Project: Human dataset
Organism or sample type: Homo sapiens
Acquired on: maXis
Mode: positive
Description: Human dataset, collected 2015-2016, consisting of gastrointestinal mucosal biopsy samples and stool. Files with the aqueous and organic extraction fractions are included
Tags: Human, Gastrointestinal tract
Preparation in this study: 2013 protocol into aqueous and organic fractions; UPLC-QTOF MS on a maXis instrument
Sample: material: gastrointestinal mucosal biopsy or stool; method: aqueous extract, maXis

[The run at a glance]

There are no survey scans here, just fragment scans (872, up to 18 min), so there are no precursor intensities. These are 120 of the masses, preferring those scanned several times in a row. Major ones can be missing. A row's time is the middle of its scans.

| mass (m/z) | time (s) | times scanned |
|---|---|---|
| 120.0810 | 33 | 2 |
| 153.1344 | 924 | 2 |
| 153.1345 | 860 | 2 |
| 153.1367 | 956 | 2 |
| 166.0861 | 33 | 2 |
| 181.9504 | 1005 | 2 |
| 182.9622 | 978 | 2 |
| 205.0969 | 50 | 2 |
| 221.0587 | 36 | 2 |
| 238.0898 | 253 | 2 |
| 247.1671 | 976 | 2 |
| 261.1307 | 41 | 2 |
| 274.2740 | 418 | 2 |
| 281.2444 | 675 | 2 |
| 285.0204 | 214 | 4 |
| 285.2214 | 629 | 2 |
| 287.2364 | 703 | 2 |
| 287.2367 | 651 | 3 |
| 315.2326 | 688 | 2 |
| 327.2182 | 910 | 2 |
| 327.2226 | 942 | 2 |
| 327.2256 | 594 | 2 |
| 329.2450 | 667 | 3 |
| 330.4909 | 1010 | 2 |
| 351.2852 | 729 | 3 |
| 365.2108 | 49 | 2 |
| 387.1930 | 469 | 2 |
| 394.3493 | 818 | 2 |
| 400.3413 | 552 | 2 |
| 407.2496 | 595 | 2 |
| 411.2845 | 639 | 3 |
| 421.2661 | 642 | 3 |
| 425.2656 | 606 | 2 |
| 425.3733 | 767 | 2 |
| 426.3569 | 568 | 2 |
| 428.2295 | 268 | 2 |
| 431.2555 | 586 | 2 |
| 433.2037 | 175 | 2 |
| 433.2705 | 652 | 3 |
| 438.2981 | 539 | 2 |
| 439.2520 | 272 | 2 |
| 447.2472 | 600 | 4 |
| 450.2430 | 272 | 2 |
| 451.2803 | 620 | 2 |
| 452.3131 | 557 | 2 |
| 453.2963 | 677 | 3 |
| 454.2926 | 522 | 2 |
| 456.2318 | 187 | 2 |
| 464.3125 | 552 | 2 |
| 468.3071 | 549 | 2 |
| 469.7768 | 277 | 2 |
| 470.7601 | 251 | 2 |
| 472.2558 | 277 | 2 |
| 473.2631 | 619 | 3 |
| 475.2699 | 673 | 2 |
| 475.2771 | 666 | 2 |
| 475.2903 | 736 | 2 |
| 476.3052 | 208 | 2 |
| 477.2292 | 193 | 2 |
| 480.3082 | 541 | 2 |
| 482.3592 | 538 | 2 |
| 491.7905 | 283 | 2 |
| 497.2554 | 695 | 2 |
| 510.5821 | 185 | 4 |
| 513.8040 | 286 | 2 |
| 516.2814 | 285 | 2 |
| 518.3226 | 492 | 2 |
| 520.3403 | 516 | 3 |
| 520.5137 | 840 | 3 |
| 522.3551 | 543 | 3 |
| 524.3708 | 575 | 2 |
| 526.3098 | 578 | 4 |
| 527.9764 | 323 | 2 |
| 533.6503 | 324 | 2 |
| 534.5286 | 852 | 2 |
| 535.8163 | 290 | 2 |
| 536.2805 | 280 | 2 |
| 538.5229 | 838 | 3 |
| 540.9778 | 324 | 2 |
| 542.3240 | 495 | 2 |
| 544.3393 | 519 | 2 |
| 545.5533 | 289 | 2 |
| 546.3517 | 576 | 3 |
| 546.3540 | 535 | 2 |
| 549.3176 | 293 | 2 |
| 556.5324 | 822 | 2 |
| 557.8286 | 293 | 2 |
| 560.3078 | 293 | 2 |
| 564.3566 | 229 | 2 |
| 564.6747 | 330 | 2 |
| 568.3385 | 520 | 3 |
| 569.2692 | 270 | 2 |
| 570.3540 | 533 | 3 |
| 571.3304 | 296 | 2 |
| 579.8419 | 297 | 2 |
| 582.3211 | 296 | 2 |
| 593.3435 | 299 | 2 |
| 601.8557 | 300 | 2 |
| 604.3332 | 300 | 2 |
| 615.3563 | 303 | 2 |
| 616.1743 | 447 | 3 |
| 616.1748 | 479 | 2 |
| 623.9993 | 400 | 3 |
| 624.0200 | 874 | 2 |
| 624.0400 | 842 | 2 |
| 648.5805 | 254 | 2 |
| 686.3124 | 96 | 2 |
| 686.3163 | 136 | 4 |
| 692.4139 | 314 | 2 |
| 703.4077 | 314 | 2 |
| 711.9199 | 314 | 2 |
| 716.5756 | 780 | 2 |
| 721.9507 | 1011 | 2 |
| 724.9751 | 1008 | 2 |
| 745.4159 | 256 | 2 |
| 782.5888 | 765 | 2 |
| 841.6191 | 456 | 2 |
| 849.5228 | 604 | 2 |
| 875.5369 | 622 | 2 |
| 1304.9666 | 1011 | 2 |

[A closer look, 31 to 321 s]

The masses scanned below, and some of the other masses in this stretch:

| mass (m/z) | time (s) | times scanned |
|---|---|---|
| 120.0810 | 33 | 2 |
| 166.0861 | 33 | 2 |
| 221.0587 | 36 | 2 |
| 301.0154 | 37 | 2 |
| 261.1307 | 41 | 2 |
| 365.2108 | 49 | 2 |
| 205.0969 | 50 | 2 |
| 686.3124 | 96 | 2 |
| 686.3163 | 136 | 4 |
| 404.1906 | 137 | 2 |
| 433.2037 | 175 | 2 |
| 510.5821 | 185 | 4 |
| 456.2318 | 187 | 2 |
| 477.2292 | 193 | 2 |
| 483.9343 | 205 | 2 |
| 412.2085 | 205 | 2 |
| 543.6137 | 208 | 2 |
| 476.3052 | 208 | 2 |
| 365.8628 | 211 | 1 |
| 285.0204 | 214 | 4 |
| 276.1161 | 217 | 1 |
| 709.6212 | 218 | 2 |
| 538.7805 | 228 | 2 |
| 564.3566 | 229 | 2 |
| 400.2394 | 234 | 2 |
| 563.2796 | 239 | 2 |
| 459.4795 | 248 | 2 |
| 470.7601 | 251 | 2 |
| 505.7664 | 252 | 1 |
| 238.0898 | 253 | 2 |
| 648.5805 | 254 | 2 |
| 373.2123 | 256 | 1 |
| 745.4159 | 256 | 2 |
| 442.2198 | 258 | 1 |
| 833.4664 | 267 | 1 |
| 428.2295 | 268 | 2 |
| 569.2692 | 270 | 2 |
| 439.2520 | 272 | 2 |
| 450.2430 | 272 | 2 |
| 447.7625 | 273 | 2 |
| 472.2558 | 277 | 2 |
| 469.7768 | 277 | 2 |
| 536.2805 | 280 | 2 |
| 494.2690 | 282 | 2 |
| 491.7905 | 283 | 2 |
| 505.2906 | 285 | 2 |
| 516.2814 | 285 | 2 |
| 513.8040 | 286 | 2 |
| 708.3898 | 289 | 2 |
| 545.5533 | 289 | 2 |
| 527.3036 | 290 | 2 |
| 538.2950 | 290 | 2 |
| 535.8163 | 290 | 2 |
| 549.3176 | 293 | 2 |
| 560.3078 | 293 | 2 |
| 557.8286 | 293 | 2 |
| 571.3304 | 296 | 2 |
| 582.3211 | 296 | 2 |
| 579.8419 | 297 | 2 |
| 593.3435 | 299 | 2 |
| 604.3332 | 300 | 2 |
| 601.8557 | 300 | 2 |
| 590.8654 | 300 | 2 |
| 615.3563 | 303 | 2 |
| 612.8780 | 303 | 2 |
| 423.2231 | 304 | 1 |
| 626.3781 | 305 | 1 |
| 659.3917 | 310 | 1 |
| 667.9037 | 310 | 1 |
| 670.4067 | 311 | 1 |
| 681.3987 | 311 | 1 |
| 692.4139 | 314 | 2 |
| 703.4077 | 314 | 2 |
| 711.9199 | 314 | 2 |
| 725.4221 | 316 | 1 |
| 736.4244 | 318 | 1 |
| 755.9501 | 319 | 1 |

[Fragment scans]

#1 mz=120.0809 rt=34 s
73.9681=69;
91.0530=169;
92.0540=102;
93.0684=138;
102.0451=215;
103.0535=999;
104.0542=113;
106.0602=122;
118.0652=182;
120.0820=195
Ion formula C8H10N+; adduct and structure open. (p = 1.00).
Assigned peaks: 91.0530: C7H7+ | 102.0451: C8H6+• | 103.0535: C8H7+ | 120.0820: C8H10N+ precursor

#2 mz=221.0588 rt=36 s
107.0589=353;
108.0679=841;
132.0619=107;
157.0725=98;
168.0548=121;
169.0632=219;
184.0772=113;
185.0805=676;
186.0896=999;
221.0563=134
Likely formula C10H9ClN4 ([M+H]+, ion C10H10ClN4+). This scan alone may not settle the call. (p = 0.76).
Assigned peaks: 108.0679: C6H8N2+• | 169.0632: C10H7N3+• | 186.0896: C10H10N4+• | 221.0563: C10H10ClN4+ precursor

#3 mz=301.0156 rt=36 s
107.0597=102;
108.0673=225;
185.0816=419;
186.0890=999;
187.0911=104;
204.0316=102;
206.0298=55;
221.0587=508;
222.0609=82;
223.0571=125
Losses from the precursor: SO3 to 221.0587. Tentative formulas, best first: C10H10ClN4O3S+ 0.09.

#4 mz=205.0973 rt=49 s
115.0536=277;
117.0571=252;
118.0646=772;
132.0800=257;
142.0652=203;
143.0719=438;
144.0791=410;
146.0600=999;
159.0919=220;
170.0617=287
[M+H]+, C11H12N2O2, NC(Cc1c[nH]c2ccccc12)C(=O)O, Tryptophan [level 2].
Assigned peaks: 115.0536: C9H7+ | 117.0571: C8H7N+• | 118.0646: C8H8N+ | 132.0800: C9H10N+ | 142.0652: C10H8N+ | 143.0719: C10H9N+• | 146.0600: C9H8NO+ | 159.0919: C10H11N2+ tryptophan immonium

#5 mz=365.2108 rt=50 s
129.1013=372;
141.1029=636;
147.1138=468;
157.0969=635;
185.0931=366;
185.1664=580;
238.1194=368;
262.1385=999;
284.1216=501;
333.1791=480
Small ions: 141.1029 C7H13N2O+.

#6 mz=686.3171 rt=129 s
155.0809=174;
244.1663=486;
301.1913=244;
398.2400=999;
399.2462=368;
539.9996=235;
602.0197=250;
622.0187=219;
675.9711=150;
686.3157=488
Likely formula C29H47N7O10S ([M+H]+, ion C29H48N7O10S+). This scan alone may not settle the call. (p = 0.86).
Chance of each structure for C29H47N7O10S [M+H]+: CSCCC(NC(C)=O)C(=O)NC(CC(=O)O)C(=O)N1CCCC1C(=O)NCC(=O)N1CCCC1C(=O)NC(CCCCN)C(=O)O (in silico) 17% | none of these 83%
Assigned peaks: 155.0809: C7H11N2O2+ | 301.1913: C18H25N2O2+ | 686.3157: C29H48N7O10S+ precursor

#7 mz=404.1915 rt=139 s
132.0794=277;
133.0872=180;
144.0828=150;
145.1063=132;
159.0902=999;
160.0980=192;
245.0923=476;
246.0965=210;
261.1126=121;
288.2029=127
Best ion formula, uncertain: C19H26N5O5+. This scan alone may not settle the call.

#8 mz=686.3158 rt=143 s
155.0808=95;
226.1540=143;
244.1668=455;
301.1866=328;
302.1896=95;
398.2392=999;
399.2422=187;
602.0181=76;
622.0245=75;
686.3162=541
Likely formula C29H47N7O10S ([M+H]+, ion C29H48N7O10S+). (p = 0.89).
Chance of each structure for C29H47N7O10S [M+H]+: CSCCC(NC(C)=O)C(=O)NC(CC(=O)O)C(=O)N1CCCC1C(=O)NCC(=O)N1CCCC1C(=O)NC(CCCCN)C(=O)O (in silico) 21% | none of these 79%
Assigned peaks: 155.0808: C7H11N2O2+ | 226.1540: C11H20N3O2+ | 301.1866: C13H25N4O4+ | 686.3162: C29H48N7O10S+ precursor

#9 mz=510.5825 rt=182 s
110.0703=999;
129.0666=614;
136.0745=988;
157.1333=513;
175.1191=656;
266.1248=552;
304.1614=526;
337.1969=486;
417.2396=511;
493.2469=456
Unassigned.

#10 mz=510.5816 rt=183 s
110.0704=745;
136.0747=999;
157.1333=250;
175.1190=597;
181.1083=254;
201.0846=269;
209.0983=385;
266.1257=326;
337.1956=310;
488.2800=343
Small ions: 110.0704 C5H8N3+. Often a marker: 110.0704 (histidine immonium); isomers are possible.

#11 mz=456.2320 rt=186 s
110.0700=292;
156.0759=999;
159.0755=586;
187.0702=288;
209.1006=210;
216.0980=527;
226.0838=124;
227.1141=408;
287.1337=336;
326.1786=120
Small ions: 159.0755 C6H11N2O3+, 156.0759 C6H10N3O2+.

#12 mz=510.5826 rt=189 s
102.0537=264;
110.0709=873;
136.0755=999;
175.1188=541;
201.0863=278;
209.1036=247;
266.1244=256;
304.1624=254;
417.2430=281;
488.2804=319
Small ions: 102.0537 C4H8NO2+.

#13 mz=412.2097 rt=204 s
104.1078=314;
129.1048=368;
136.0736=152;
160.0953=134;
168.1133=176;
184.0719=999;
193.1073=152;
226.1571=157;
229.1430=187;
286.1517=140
Small ions: 104.1078 C5H14NO+. Often a marker: 104.1078 (choline); isomers are possible.

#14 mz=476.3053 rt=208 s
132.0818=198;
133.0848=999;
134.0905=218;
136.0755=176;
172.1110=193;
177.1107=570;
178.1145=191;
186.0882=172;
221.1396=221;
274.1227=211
Best ion formula, uncertain: C20H46NO11+. (p = 0.63).
Assigned peaks: 133.0848: C6H13O3+ | 172.1110: C12H14N+ | 177.1107: C8H17O4+ | 221.1396: C13H19NO2+•

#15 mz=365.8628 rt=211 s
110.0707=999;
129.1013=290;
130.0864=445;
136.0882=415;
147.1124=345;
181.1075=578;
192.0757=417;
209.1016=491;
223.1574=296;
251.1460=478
Small ions: 130.0864 C6H12NO2+.

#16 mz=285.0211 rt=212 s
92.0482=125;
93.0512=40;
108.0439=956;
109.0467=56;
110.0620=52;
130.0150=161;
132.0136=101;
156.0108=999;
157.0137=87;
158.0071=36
Likely Sulfachloropyridazine, Nc1ccc(S(=O)(=O)Nc2ccc(Cl)nn2)cc1 (C10H9ClN4O2S, [M+H]+). (p = 0.76). Likely class: Benzene and substituted derivatives.
Chance of each structure for C10H9ClN4O2S [M+H]+: Sulfachloropyridazine, Nc1ccc(S(=O)(=O)Nc2ccc(Cl)nn2)cc1 76% | Sulfaclozine, Nc1ccc(S(=O)(=O)Nc2cncc(Cl)n2)cc1 4% | none of these 20%
Assigned peaks: 92.0482: C6H6N+ | 108.0439: C6H6NO+ | 156.0108: C6H6NO2S+

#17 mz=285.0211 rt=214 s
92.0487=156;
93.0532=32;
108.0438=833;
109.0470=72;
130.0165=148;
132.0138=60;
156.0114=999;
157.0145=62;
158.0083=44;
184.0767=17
Likely Sulfachloropyridazine, Nc1ccc(S(=O)(=O)Nc2ccc(Cl)nn2)cc1 (C10H9ClN4O2S, [M+H]+). (p = 0.78).
Chance of each structure for C10H9ClN4O2S [M+H]+: Sulfachloropyridazine, Nc1ccc(S(=O)(=O)Nc2ccc(Cl)nn2)cc1 78% | Sulfaclozine, Nc1ccc(S(=O)(=O)Nc2cncc(Cl)n2)cc1 4% | none of these 18%
Assigned peaks: 92.0487: C6H6N+ | 108.0438: C6H6NO+ | 130.0165: C4H5ClN3+ | 156.0114: C6H6NO2S+

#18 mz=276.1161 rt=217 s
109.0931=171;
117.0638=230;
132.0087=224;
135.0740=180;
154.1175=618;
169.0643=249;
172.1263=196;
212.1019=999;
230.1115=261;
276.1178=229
Losses from the precursor: CH2O2 to 230.1115.

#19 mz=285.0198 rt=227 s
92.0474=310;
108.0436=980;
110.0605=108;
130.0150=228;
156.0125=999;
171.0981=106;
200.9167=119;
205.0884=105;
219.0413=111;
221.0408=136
Ion formula C10H10ClN4O2S+; adduct and structure open.

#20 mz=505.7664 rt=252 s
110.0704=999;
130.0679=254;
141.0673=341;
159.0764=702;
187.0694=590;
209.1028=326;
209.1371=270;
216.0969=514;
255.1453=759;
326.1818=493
Small ions: 110.0704 C5H8N3+. Often a marker: 110.0704 (histidine immonium); isomers are possible.

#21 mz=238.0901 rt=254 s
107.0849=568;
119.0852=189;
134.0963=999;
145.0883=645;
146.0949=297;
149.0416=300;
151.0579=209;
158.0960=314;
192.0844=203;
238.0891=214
Likely formula C12H15NO2S ([M+H]+, ion C12H16NO2S+). (p = 0.98).
Chance of each structure for C12H15NO2S [M+H]+: 2-(3,4-dimethylphenyl)-1,3-thiazolidine-4-carboxylic acid, Cc1ccc(C2NC(C(=O)O)CS2)cc1C 16% | 2-(3,5-dimethylphenyl)-1,3-thiazolidine-4-carboxylic acid, Cc1cc(C)cc(C2NC(C(=O)O)CS2)c1 16% | none of these 68%
Assigned peaks: 107.0849: C8H11+ | 119.0852: C9H11+ | 134.0963: C9H12N+ | 145.0883: C10H11N+• | 149.0416: C9H9S+ | 151.0579: C9H11S+ | 158.0960: C11H12N+ | 192.0844: C11H14NS+ | 238.0891: C12H16NO2S+ precursor

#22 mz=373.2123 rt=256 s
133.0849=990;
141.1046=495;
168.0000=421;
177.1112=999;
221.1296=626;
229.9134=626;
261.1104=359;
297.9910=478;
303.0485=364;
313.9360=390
Best ion formula, uncertain: C21H29N2O4+. Much of the strong signal is not assigned to this ion.

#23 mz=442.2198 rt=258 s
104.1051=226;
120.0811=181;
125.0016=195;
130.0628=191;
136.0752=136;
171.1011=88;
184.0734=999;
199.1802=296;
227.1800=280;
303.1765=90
Small ions: 120.0811 C8H10N+. Often a marker: 120.0811 (phenylalanine immonium); isomers are possible.

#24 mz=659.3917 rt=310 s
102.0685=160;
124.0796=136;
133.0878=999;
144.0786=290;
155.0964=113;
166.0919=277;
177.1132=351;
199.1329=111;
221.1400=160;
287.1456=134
Unassigned.

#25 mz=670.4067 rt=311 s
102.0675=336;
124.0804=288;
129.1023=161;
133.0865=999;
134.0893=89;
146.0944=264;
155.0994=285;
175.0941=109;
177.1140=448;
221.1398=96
Small ions: 133.0865 C6H13O3+. Often a marker: 133.0865 (polyethylene glycol unit); isomers are possible.

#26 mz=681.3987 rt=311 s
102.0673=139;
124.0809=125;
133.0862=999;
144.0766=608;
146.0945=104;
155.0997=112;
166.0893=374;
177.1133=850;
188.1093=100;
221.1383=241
Small ions: 133.0862 C6H13O3+. Often a marker: 133.0862 (polyethylene glycol unit); isomers are possible.

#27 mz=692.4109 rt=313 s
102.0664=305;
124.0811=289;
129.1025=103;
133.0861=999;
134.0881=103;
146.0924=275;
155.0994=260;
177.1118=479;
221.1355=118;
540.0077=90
Small ions: 133.0861 C6H13O3+, 129.1025 C6H13N2O+. Often a marker: 133.0861 (polyethylene glycol unit); isomers are possible.

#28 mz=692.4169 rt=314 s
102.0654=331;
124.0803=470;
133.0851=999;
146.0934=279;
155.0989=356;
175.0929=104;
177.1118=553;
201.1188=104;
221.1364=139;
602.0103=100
Small ions: 102.0654 C3H8N3O+.

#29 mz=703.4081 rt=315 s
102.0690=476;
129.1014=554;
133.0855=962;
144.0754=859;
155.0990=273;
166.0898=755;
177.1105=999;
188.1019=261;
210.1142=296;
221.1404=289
Small ions: 144.0754 C5H10N3O2+.

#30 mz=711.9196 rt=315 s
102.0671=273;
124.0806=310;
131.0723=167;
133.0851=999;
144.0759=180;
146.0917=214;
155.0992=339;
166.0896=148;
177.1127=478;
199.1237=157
Small ions: 146.0917 C5H12N3O2+, 144.0759 C5H10N3O2+.

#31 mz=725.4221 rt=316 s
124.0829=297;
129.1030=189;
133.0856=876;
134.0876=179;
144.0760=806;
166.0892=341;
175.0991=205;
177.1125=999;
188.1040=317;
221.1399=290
Small ions: 144.0760 C5H10N3O2+, 129.1030 C6H13N2O+.

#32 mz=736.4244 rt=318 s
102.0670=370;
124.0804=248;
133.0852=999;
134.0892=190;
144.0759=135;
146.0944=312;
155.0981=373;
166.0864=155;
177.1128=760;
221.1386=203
Small ions: 144.0759 C5H10N3O2+.

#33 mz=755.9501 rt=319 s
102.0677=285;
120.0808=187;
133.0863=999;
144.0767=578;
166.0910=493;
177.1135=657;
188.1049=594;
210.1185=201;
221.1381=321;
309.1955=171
Small ions: 133.0863 C6H13O3+, 120.0808 C8H10N+. Often a marker: 133.0863 (polyethylene glycol unit), 120.0808 (phenylalanine immonium); isomers are possible.

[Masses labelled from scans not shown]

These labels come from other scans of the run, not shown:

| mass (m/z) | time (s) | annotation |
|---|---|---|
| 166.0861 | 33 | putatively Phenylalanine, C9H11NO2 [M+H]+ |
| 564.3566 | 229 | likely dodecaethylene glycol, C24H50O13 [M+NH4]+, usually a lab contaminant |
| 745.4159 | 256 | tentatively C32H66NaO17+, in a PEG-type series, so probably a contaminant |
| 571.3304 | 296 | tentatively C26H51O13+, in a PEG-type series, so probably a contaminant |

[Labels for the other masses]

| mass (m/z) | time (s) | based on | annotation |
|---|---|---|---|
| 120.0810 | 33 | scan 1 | C8H10N+ |
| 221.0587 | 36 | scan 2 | probably C10H9ClN4 [M+H]+ |
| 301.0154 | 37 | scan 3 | unlabelled |
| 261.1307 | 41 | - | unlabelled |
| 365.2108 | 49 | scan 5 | unlabelled |
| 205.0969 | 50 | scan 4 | putatively Tryptophan, C11H12N2O2 [M+H]+ |
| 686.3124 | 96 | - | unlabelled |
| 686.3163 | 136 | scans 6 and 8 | probably C29H47N7O10S [M+H]+ |
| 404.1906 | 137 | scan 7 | tentatively C19H26N5O5+ |
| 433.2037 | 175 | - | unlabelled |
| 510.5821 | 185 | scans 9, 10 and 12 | unlabelled |
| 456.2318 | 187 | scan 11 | unlabelled |
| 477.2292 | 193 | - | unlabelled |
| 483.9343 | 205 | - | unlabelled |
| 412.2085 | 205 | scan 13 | unlabelled |
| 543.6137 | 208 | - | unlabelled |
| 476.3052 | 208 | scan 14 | tentatively C20H46NO11+ |
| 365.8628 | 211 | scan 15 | unlabelled |
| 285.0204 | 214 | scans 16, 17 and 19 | likely Sulfachloropyridazine, C10H9ClN4O2S [M+H]+, often an added standard |
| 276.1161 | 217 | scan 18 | unlabelled |
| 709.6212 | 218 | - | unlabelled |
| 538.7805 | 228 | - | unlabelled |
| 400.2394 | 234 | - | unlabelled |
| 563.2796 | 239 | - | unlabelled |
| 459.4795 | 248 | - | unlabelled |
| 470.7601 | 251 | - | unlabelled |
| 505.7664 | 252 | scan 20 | unlabelled |
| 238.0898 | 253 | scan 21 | probably C12H15NO2S [M+H]+ |
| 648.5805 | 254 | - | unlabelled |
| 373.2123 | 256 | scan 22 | tentatively C21H29N2O4+ (the spectrum may be mixed) |
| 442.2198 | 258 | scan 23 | unlabelled |
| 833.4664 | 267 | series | probably an ethoxylated polymer, one of a series 44.026 Da apart in neutral mass |
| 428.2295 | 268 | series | probably an ethoxylated polymer, one of a series 44.026 Da apart in neutral mass |
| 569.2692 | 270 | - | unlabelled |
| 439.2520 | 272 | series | probably an ethoxylated polymer, one of a series 44.026 Da apart in neutral mass |
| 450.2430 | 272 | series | probably an ethoxylated polymer, one of a series 44.026 Da apart in neutral mass |
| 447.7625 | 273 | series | probably an ethoxylated polymer, one of a series 44.026 Da apart in neutral mass |
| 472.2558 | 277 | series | probably an ethoxylated polymer, one of a series 44.026 Da apart in neutral mass |
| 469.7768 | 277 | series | probably an ethoxylated polymer, one of a series 44.026 Da apart in neutral mass |
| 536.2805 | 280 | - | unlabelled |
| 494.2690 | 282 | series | probably an ethoxylated polymer, one of a series 44.026 Da apart in neutral mass |
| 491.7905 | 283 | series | probably an ethoxylated polymer, one of a series 44.026 Da apart in neutral mass |
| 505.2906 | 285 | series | probably an ethoxylated polymer, one of a series 44.026 Da apart in neutral mass |
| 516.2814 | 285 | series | probably an ethoxylated polymer, one of a series 44.026 Da apart in neutral mass |
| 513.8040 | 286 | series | probably an ethoxylated polymer, one of a series 44.026 Da apart in neutral mass |
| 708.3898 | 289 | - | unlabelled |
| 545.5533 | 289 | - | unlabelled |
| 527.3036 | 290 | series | probably an ethoxylated polymer, one of a series 44.026 Da apart in neutral mass |
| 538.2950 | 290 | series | probably an ethoxylated polymer, one of a series 44.026 Da apart in neutral mass |
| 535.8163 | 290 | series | probably an ethoxylated polymer, one of a series 44.026 Da apart in neutral mass |
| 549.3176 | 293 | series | probably an ethoxylated polymer, one of a series 44.026 Da apart in neutral mass |
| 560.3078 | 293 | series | probably an ethoxylated polymer, one of a series 44.026 Da apart in neutral mass |
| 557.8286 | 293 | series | probably an ethoxylated polymer, one of a series 44.026 Da apart in neutral mass |
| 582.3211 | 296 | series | probably an ethoxylated polymer, one of a series 44.026 Da apart in neutral mass |
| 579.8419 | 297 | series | probably an ethoxylated polymer, one of a series 44.026 Da apart in neutral mass |
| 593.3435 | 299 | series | probably an ethoxylated polymer, one of a series 44.026 Da apart in neutral mass |
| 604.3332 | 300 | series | probably an ethoxylated polymer, one of a series 44.026 Da apart in neutral mass |
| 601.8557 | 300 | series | probably an ethoxylated polymer, one of a series 44.026 Da apart in neutral mass |
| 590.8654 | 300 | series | probably an ethoxylated polymer, one of a series 44.026 Da apart in neutral mass |
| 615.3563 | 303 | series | probably an ethoxylated polymer, one of a series 44.026 Da apart in neutral mass |
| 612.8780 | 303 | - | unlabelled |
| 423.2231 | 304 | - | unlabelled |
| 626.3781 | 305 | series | probably an ethoxylated polymer, one of a series 44.026 Da apart in neutral mass |
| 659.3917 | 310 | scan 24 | unlabelled |
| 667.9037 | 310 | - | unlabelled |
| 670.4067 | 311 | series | probably an ethoxylated polymer, one of a series 44.026 Da apart in neutral mass |
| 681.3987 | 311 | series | probably an ethoxylated polymer, one of a series 44.026 Da apart in neutral mass |
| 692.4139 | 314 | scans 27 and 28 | unlabelled |
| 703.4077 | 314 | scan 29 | unlabelled |
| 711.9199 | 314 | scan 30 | unlabelled |
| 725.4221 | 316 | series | probably an ethoxylated polymer, one of a series 44.026 Da apart in neutral mass |
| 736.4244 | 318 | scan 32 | unlabelled |
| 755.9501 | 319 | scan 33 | unlabelled |